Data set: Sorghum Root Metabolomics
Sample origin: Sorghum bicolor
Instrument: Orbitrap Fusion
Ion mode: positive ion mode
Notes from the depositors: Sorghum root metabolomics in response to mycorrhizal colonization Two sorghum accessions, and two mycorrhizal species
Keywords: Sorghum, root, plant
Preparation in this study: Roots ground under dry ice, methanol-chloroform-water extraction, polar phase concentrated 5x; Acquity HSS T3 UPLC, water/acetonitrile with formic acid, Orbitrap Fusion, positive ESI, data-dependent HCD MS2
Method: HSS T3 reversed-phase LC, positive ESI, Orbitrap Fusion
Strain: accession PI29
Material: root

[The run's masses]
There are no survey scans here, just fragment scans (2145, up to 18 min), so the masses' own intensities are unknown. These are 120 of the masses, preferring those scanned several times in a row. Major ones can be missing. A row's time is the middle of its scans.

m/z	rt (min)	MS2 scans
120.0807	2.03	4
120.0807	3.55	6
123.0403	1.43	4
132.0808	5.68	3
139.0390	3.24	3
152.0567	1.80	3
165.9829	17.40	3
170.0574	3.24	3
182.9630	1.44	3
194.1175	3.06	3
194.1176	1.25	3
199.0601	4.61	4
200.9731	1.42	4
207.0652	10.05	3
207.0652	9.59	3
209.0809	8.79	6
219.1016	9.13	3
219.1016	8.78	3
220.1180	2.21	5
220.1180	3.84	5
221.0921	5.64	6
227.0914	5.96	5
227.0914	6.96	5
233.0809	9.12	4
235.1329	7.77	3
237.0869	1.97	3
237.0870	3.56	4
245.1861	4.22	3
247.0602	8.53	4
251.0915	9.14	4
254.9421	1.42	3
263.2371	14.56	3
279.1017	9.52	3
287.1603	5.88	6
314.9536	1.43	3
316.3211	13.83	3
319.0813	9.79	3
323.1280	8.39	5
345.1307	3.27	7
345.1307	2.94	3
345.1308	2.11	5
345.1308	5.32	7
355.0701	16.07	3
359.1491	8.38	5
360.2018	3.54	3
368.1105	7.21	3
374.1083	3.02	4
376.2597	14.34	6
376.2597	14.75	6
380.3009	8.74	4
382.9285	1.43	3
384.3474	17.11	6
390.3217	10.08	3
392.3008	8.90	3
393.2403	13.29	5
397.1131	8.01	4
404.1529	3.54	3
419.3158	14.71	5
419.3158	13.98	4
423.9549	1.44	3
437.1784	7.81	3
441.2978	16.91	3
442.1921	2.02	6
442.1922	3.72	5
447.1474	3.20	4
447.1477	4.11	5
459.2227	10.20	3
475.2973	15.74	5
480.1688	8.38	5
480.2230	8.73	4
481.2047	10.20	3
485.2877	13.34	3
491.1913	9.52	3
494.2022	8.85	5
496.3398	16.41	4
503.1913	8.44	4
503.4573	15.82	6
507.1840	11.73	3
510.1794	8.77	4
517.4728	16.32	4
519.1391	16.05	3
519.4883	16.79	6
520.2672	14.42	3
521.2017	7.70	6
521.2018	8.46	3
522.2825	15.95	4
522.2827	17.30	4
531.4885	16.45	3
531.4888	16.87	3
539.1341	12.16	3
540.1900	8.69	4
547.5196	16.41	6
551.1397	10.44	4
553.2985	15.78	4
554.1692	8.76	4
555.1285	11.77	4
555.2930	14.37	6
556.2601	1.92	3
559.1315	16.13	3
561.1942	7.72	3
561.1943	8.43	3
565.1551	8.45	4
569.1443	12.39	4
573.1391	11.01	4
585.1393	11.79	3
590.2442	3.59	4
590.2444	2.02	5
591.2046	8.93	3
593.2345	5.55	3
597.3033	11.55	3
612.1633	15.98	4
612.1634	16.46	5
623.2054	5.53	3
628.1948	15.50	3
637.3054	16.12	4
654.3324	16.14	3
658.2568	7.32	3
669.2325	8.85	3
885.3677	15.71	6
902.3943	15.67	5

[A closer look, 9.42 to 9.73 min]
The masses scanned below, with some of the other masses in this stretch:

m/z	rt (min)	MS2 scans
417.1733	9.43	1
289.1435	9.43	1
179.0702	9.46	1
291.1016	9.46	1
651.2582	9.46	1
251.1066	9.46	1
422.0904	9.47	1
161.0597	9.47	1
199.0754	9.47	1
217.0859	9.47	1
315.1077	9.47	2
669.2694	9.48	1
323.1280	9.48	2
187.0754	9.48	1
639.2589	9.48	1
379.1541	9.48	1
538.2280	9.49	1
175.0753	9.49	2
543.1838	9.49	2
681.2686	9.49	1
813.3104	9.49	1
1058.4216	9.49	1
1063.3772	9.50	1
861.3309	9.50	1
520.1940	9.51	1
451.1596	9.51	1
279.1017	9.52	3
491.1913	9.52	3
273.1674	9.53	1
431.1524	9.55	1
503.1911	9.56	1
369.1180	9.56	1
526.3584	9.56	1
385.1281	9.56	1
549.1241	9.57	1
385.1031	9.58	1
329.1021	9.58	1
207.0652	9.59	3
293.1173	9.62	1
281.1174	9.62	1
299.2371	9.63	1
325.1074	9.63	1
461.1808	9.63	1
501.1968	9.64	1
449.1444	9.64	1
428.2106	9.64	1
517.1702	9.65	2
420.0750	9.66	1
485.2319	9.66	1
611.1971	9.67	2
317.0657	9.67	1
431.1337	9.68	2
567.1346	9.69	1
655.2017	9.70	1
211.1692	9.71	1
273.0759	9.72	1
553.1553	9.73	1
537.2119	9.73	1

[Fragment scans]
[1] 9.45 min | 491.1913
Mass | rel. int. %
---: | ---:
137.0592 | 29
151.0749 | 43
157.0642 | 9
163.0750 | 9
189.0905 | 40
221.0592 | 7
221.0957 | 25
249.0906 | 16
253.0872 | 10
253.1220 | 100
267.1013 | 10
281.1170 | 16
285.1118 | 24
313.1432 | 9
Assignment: Ion formula probably C25H31O10+.
Annotated peaks:
  137.0592 = C8H9O2+
  151.0749 = C9H11O2+
  157.0642 = C11H9O+
  163.0750 = C10H11O2+
  189.0905 = C12H13O2+
  221.0592 = C15H9O2+
  221.0957 = C16H13O+
  249.0906 = C17H13O2+
  253.1220 = C17H17O2+
  267.1013 = C17H15O3+
  281.1170 = C18H17O3+
  285.1118 = C17H17O4+
  313.1432 = C19H21O4+ (loss of C6H10O6)

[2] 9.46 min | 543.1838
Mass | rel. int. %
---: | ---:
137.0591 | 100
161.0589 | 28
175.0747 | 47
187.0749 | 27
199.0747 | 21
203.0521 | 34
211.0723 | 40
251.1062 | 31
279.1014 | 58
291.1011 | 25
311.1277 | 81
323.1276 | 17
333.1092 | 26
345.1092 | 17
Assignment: Tentatively COc1cc(C2Oc3c(OC)cc(C=CCOC4OC(CO)C(O)C(O)C4O)cc3C2CO)ccc1O or a related isomer (C26H32O11, [M+Na]+). Class: 2-arylbenzofuran flavonoids.
Ranked candidates for C26H32O11 [M+Na]+:
  0.35 COc1cc(C2Oc3c(OC)cc(C=CCOC4OC(CO)C(O)C(O)C4O)cc3C2CO)ccc1O
  0.08 Dehydrodiconiferyl alcohol 4-O-beta-D-glucopyranoside, COc1cc(C2Oc3c(OC)cc(C=CCO)cc3C2CO)ccc1OC1OC(CO)C(O)C(O)C1O
  0.57 not listed
Annotated peaks:
  137.0591 = C8H9O2+
  161.0589 = C10H9O2+
  175.0747 = C11H11O2+
  187.0749 = C12H11O2+
  199.0747 = C13H11O2+
  203.0521 = C6H12NaO6+
  211.0723 = C12H12NaO2+
  251.1062 = C17H15O2+
  279.1014 = C18H15O3+
  291.1011 = C19H15O3+
  311.1277 = C19H19O4+
  323.1276 = C20H19O4+
  333.1092 = C19H18NaO4+
  345.1092 = C20H18NaO4+ (loss of C6H14O7)

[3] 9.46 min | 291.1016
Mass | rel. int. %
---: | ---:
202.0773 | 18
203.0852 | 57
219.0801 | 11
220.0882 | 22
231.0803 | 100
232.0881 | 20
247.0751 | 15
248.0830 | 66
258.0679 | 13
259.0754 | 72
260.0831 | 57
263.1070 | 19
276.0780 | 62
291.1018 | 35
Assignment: Composition C19H15O3+; not identified further.
Annotated peaks:
  202.0773 = C16H10+•
  203.0852 = C16H11+ (loss of C3H4O3)
  219.0801 = C16H11O+ (loss of C3H4O2)
  220.0882 = C16H12O+•
  231.0803 = C17H11O+ (loss of C2H4O2)
  232.0881 = C17H12O+•
  247.0751 = C17H11O2+ (loss of C2H4O)
  248.0830 = C17H12O2+•
  259.0754 = C18H11O2+ (loss of CH4O)
  260.0831 = C18H12O2+•
  276.0780 = C18H12O3+•
  291.1018 = C19H15O3+ (precursor)

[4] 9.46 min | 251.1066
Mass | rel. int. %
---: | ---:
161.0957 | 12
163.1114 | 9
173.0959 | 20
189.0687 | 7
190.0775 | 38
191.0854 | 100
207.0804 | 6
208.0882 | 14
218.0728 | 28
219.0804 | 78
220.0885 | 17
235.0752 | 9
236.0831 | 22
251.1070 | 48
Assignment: Likely formula C17H14O2 ([M+H]+, ion C17H15O2+).
Annotated peaks:
  189.0687 = C15H9+ (loss of C2H6O2)
  190.0775 = C15H10+•
  191.0854 = C15H11+ (loss of C2H4O2)
  207.0804 = C15H11O+ (loss of C2H4O)
  208.0882 = C15H12O+•
  218.0728 = C16H10O+•
  219.0804 = C16H11O+ (loss of CH4O)
  220.0885 = C16H12O+•
  235.0752 = C16H11O2+ (loss of CH4)
  236.0831 = C16H12O2+•
  251.1070 = C17H15O2+ (precursor)

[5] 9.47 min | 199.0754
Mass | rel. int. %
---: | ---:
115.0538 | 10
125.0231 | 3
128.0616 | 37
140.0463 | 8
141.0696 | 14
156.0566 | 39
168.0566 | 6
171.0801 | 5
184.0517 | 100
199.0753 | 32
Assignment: Composition C13H11O2+; not identified further.
Annotated peaks:
  115.0538 = C9H7+ (loss of C4H4O2)
  128.0616 = C10H8+•
  141.0696 = C11H9+ (loss of C2H2O2)
  156.0566 = C11H8O+•
  171.0801 = C12H11O+ (loss of CO)
  184.0517 = C12H8O2+•
  199.0753 = C13H11O2+ (precursor)

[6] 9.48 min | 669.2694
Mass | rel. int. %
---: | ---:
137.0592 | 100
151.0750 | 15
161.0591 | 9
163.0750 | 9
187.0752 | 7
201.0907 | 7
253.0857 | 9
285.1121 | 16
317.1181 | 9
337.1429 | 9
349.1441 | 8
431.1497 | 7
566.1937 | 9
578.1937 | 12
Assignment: Ion formula probably C39H41O10+.
Annotated peaks:
  137.0592 = C8H9O2+
  151.0750 = C9H11O2+
  161.0591 = C10H9O2+
  163.0750 = C10H11O2+
  187.0752 = C12H11O2+
  201.0907 = C13H13O2+
  253.0857 = C16H13O3+
  285.1121 = C17H17O4+
  337.1429 = C21H21O4+

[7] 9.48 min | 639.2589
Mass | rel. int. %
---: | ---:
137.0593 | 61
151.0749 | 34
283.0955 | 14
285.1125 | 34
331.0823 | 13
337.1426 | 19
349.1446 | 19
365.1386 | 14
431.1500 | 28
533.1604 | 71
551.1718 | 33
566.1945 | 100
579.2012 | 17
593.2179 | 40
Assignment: Low-mass fragments fit 151.0749 C9H11O2+, 137.0593 C8H9O2+.

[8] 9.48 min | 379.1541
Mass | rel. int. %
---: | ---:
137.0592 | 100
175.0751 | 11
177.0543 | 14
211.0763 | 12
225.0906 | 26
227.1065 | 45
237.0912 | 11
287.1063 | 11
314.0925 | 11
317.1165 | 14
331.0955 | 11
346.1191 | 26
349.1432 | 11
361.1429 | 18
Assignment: Composition C23H23O5+; not identified further.
Annotated peaks:
  137.0592 = C8H9O2+
  175.0751 = C11H11O2+
  177.0543 = C10H9O3+
  225.0906 = C15H13O2+ (loss of C8H10O3)
  227.1065 = C15H15O2+ (loss of C8H8O3)
  237.0912 = C16H13O2+ (loss of C7H10O3)
  287.1063 = C20H15O2+ (loss of C3H8O3)
  314.0925 = C21H14O3+•
  317.1165 = C21H17O3+ (loss of C2H6O2)
  331.0955 = C21H15O4+
  346.1191 = C22H18O4+•
  349.1432 = C22H21O4+ (loss of CH2O)
  361.1429 = C23H21O4+ (loss of H2O)

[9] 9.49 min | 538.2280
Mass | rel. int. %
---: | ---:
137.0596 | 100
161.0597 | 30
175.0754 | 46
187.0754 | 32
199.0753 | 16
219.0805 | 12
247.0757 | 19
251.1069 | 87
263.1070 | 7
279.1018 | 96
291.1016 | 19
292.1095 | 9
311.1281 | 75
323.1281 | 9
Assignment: Elutes with scan 2, and the two masses fit one molecule, C26H32O11, as [M+Na]+ there and [M+NH4]+ here. From this scan alone: Tentatively Dehydrodiconiferyl alcohol 4-O-beta-D-glucopyranoside, COc1cc(C2Oc3c(OC)cc(C=CCO)cc3C2CO)ccc1OC1OC(CO)C(O)C(O)C1O or a related isomer (C26H32O11, [M+NH4]+).

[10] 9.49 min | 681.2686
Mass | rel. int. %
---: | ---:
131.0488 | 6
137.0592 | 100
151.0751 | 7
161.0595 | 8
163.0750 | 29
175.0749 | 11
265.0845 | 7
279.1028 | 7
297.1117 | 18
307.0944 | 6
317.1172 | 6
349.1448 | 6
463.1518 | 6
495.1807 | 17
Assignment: Low-mass fragments fit 151.0751 C9H11O2+, 137.0592 C8H9O2+.

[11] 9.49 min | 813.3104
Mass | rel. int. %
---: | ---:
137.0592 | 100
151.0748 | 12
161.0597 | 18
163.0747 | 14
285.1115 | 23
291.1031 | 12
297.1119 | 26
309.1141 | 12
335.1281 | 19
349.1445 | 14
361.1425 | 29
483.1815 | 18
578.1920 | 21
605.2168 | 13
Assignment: Low-mass fragments fit 151.0748 C9H11O2+, 137.0592 C8H9O2+.

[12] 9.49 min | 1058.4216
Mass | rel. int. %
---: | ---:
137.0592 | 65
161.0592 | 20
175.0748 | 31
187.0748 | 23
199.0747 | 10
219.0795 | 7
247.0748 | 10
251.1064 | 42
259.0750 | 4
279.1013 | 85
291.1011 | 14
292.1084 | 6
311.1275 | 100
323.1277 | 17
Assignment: Comes out with scan 2, and together they fit one molecule, C26H32O11, as [M+Na]+ there and [2M+NH4]+ here. That would make the ion C52H68NO22+.
Annotated peaks:
  137.0592 = C8H9O2+
  161.0592 = C10H9O2+
  175.0748 = C11H11O2+
  187.0748 = C12H11O2+
  199.0747 = C13H11O2+
  219.0795 = C16H11O+
  247.0748 = C17H11O2+
  251.1064 = C17H15O2+
  279.1013 = C18H15O3+
  291.1011 = C19H15O3+
  311.1275 = C19H19O4+
  323.1277 = C20H19O4+

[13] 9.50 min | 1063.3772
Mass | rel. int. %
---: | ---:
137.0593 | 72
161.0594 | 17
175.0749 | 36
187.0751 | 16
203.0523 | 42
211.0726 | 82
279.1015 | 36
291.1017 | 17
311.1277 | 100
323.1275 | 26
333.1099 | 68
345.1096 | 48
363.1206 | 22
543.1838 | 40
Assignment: Comes out with scan 2, and together they fit one molecule, C26H32O11, as [M+Na]+ there and [2M+Na]+ here. Going by this scan only: Tentatively Dehydrodiconiferyl alcohol 4-O-beta-D-glucopyranoside, COc1cc(C2Oc3c(OC)cc(C=CCO)cc3C2CO)ccc1OC1OC(CO)C(O)C(O)C1O or a related isomer (C26H32O11, [2M+Na]+). Class: 2-arylbenzofuran flavonoids. This ion alone may not settle the call.
Annotated peaks:
  137.0593 = C8H9O2+
  161.0594 = C10H9O2+
  175.0749 = C11H11O2+
  187.0751 = C12H11O2+
  203.0523 = C6H12NaO6+
  211.0726 = C12H12NaO2+
  279.1015 = C18H15O3+
  311.1277 = C19H19O4+
  323.1275 = C20H19O4+
  345.1096 = C20H18NaO4+
  363.1206 = C22H19O5+

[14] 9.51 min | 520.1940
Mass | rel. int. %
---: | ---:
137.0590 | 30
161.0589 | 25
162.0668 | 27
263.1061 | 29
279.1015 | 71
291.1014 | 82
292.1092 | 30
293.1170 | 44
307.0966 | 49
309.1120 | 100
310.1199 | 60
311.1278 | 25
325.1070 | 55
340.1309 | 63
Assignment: Ranked ion formulas (unconfirmed): C27H31NNaO8+ 0.35.

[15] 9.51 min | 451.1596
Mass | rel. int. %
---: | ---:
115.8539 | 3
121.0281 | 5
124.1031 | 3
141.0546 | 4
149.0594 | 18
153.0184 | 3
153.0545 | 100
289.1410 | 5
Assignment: Likely formula C22H26O10 ([M+H]+, ion C22H27O10+). Class: Flavonoids.
Annotated peaks:
  121.0281 = C7H5O2+
  141.0546 = C7H9O3+
  149.0594 = C9H9O2+
  153.0545 = C8H9O3+

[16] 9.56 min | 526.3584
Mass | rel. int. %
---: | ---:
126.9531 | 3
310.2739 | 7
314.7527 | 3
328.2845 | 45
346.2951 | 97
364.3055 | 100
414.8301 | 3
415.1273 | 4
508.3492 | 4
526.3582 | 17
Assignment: Likely formula C25H51NO10 ([M+H]+, ion C25H52NO10+). Class: Fatty Acyls.
Annotated peaks:
  328.2845 = C19H38NO3+ (loss of C6H14O7)
  346.2951 = C19H40NO4+ (loss of C6H12O6)
  364.3055 = C19H42NO5+ (loss of C6H10O5)
  526.3582 = C25H52NO10+ (precursor)

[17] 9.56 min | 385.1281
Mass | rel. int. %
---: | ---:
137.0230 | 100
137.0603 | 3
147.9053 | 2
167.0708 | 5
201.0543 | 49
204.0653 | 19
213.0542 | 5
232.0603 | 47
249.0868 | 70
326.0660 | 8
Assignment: Ion formula probably C21H21O7+. A better scan would help confirm this.
Annotated peaks:
  137.0230 = C7H5O3+
  201.0543 = C12H9O3+ (loss of C9H12O4)
  213.0542 = C13H9O3+ (loss of C8H12O4)

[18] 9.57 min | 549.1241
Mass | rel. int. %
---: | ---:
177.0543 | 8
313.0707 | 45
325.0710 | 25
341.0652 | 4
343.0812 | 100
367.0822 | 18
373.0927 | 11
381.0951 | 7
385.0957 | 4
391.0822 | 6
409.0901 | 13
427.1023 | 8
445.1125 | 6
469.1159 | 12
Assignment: Likely formula C25H24O14 ([M+H]+, ion C25H25O14+).

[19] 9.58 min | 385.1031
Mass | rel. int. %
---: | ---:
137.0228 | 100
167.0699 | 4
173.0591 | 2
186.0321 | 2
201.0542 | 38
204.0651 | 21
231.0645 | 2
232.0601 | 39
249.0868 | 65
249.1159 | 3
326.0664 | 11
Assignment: Likely formula C19H16N2O7 ([M+H]+, ion C19H17N2O7+).
Annotated peaks:
  137.0228 = C7H5O3+
  201.0542 = C12H9O3+ (loss of C7H8N2O4)
  204.0651 = C11H10NO3+ (loss of C8H7NO4)
  232.0601 = C12H10NO4+ (loss of C7H7NO3)
  249.0868 = C12H13N2O4+ (loss of C7H4O3)

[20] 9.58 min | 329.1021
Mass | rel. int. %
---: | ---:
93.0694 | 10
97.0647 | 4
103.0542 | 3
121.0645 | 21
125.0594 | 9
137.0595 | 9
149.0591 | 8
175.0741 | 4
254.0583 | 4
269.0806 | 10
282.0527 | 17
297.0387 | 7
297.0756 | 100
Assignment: Likely formula C18H16O6 ([M+H]+, ion C18H17O6+).
Ranked candidates for C18H16O6 [M+H]+:
  0.17 COC(=O)c1c(-c2ccc(O)cc2OC)oc2cc(OC)ccc12
  0.03 COc1cc2c(cc1C1=Cc3ccc(O)cc3OC1OC)OCO2
  0.80 not listed
Annotated peaks:
  93.0694 = C7H9+
  97.0647 = C6H9O+
  121.0645 = C8H9O+
  125.0594 = C7H9O2+
  137.0595 = C8H9O2+ (loss of C10H8O4)
  149.0591 = C9H9O2+ (loss of C9H8O4)
  175.0741 = C11H11O2+ (loss of C7H6O4)
  269.0806 = C16H13O4+ (loss of C2H4O2)
  297.0756 = C17H13O5+ (loss of CH4O)

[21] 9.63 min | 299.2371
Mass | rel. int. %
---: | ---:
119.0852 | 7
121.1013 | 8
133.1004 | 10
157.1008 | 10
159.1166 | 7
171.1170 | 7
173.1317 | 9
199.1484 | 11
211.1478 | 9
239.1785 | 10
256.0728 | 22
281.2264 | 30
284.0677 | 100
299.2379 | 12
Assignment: Composition C21H31O+; not identified further.

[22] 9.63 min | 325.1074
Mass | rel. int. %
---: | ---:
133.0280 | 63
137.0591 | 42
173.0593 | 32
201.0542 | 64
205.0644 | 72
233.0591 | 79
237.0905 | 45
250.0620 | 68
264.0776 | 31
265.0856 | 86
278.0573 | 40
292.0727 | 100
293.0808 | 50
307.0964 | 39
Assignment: Composition C19H17O5+; not identified further.
Annotated peaks:
  133.0280 = C8H5O2+ (loss of C11H12O3)
  137.0591 = C8H9O2+ (loss of C11H8O3)
  173.0593 = C11H9O2+ (loss of C8H8O3)
  201.0542 = C12H9O3+ (loss of C7H8O2)
  205.0644 = C15H9O+ (loss of C4H8O4)
  233.0591 = C16H9O2+ (loss of C3H8O3)
  237.0905 = C16H13O2+ (loss of C3H4O3)
  250.0620 = C16H10O3+•
  264.0776 = C17H12O3+•
  265.0856 = C17H13O3+ (loss of C2H4O2)
  278.0573 = C17H10O4+•
  292.0727 = C18H12O4+•
  293.0808 = C18H13O4+ (loss of CH4O)
  307.0964 = C19H15O4+ (loss of H2O)

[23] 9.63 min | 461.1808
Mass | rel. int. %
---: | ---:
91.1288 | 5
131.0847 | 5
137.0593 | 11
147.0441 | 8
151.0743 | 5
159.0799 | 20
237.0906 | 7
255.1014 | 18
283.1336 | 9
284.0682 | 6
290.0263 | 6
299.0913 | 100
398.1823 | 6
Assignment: Low-mass fragments fit 137.0593 C8H9O2+, 131.0847 C10H11+.

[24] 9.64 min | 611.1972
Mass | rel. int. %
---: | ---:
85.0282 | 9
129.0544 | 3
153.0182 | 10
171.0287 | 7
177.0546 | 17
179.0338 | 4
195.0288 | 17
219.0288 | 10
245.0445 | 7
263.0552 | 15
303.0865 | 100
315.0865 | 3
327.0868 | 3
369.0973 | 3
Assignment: Tentatively Hesperidin, COc1ccc(C2CC(=O)c3c(O)cc(OC4OC(COC5OC(C)C(O)C(O)C5O)C(O)C(O)C4O)cc3O2)cc1O or a related isomer (C28H34O15, [M+H]+).

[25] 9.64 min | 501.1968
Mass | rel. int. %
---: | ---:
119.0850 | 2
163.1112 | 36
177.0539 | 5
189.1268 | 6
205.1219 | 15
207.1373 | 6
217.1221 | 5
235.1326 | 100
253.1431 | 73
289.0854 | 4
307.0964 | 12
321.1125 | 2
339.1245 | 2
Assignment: Likely formula C23H32O12 ([M+H]+, ion C23H33O12+).
Annotated peaks:
  163.1112 = C11H15O+
  177.0539 = C10H9O3+
  189.1268 = C13H17O+
  205.1219 = C13H17O2+
  207.1373 = C13H19O2+
  217.1221 = C14H17O2+
  235.1326 = C14H19O3+
  253.1431 = C14H21O4+

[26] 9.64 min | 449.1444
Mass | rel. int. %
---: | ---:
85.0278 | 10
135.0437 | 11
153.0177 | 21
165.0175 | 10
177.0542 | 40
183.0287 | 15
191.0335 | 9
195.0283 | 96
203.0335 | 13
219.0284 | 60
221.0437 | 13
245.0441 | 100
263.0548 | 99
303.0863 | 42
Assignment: Likely formula C22H24O10 ([M+H]+, ion C22H25O10+). Class: Flavonoids.
Annotated peaks:
  85.0278 = C4H5O2+
  135.0437 = C8H7O2+
  153.0177 = C7H5O4+
  165.0175 = C8H5O4+
  177.0542 = C10H9O3+
  183.0287 = C8H7O5+
  191.0335 = C10H7O4+
  195.0283 = C9H7O5+
  203.0335 = C11H7O4+
  219.0284 = C11H7O5+
  221.0437 = C11H9O5+
  245.0441 = C13H9O5+
  263.0548 = C13H11O6+ (loss of C9H14O4)
  303.0863 = C16H15O6+ (loss of C6H10O4)

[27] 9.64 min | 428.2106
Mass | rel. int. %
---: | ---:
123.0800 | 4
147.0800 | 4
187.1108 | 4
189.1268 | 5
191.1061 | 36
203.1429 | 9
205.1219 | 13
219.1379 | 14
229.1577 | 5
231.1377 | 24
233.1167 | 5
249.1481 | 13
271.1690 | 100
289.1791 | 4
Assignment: Ranked ion formulas (unconfirmed): C21H34NO6S+ 0.38.

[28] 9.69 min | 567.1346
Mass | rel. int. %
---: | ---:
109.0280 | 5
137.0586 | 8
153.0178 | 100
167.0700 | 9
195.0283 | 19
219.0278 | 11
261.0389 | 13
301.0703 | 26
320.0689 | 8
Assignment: Ion formula probably C25H27O15+. This ion alone may not settle the call.
Annotated peaks:
  109.0280 = C6H5O2+
  137.0586 = C8H9O2+
  153.0178 = C7H5O4+
  167.0700 = C9H11O3+
  195.0283 = C9H7O5+
  219.0278 = C11H7O5+
  261.0389 = C13H9O6+
  301.0703 = C16H13O6+

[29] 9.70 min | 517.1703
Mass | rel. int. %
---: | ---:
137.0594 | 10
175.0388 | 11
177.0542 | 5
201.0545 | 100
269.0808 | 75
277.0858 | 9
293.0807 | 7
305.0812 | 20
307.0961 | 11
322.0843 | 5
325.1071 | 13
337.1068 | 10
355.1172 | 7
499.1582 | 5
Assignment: Composition C26H29O11+; not identified further.
Annotated peaks:
  137.0594 = C8H9O2+
  175.0388 = C10H7O3+
  177.0542 = C10H9O3+
  201.0545 = C12H9O3+
  269.0808 = C16H13O4+
  277.0858 = C18H13O3+
  293.0807 = C18H13O4+
  307.0961 = C19H15O4+
  337.1068 = C20H17O5+ (loss of C6H12O6)
  355.1172 = C20H19O6+ (loss of C6H10O5)
  499.1582 = C26H27O10+ (loss of H2O)

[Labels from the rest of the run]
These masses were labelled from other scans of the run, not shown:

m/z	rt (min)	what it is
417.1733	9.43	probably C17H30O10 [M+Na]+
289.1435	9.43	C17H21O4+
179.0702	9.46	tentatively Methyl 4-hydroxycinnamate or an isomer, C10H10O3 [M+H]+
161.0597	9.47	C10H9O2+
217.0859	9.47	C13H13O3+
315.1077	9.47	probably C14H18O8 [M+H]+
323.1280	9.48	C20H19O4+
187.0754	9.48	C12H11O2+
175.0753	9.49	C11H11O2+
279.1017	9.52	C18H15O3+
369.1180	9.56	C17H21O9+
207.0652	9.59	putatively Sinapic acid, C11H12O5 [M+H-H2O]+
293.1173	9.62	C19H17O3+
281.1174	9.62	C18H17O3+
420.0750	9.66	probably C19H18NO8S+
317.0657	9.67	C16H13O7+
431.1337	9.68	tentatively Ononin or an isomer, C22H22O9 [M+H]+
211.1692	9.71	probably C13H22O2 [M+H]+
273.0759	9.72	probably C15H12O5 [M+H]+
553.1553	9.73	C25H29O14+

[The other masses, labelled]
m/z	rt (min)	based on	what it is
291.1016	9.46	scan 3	C19H15O3+
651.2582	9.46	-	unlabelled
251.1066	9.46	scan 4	probably C17H14O2 [M+H]+
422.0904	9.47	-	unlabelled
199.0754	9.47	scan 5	C13H11O2+
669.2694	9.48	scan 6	tentatively C39H41O10+
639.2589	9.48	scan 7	unlabelled
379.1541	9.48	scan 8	C23H23O5+
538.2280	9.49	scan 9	tentatively Dehydrodiconiferyl alcohol 4-O-beta-D-glucopyranoside or an isomer, C26H32O11 [M+NH4]+
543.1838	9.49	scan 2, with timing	tentatively COc1cc(C2Oc3c(OC)cc(C=CCOC4OC(CO)C(O)C(O)C4O)cc3C2CO)ccc1O or an isomer, C26H32O11 [M+Na]+, though it may just be [M+Na]+ of the molecule that gives 538.2280 (C26H32O11)
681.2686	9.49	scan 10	unlabelled
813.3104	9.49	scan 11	unlabelled
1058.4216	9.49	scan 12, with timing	probably [2M+NH4]+ of the molecule that gives 538.2280 (C26H32O11)
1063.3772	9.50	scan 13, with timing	probably [2M+Na]+ of the molecule that gives 538.2280 (C26H32O11)
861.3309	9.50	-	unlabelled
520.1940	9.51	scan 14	unlabelled
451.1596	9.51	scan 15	probably C22H26O10 [M+H]+
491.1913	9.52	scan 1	tentatively C25H31O10+
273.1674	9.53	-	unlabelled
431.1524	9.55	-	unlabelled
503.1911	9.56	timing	probably [M+H-H2O]+ of the molecule that gives 538.2280 (C26H32O11)
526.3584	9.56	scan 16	probably C25H51NO10 [M+H]+
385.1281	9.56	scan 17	tentatively C21H21O7+
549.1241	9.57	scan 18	probably C25H24O14 [M+H]+
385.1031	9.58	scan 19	probably C19H16N2O7 [M+H]+
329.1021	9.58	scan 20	probably C18H16O6 [M+H]+
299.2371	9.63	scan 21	probably C21H31O+
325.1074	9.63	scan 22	C19H17O5+
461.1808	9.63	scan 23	unlabelled
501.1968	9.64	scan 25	probably C23H32O12 [M+H]+
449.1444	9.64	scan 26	probably C22H24O10 [M+H]+
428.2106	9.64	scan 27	unlabelled
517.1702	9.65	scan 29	C26H29O11+
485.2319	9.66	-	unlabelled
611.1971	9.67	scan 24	tentatively Hesperidin or an isomer, C28H34O15 [M+H]+
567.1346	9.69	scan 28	tentatively C25H27O15+
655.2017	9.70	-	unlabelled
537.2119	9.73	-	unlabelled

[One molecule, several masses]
- At 9.49 min, 4 masses probably come from one molecule, tentatively Dehydrodiconiferyl alcohol 4-O-beta-D-glucopyranoside or an isomer (C26H32O11): 538.2280 [M+NH4]+, 503.1911 [M+H-H2O]+, 1063.3772 [2M+Na]+ and 1058.4216 [2M+NH4]+.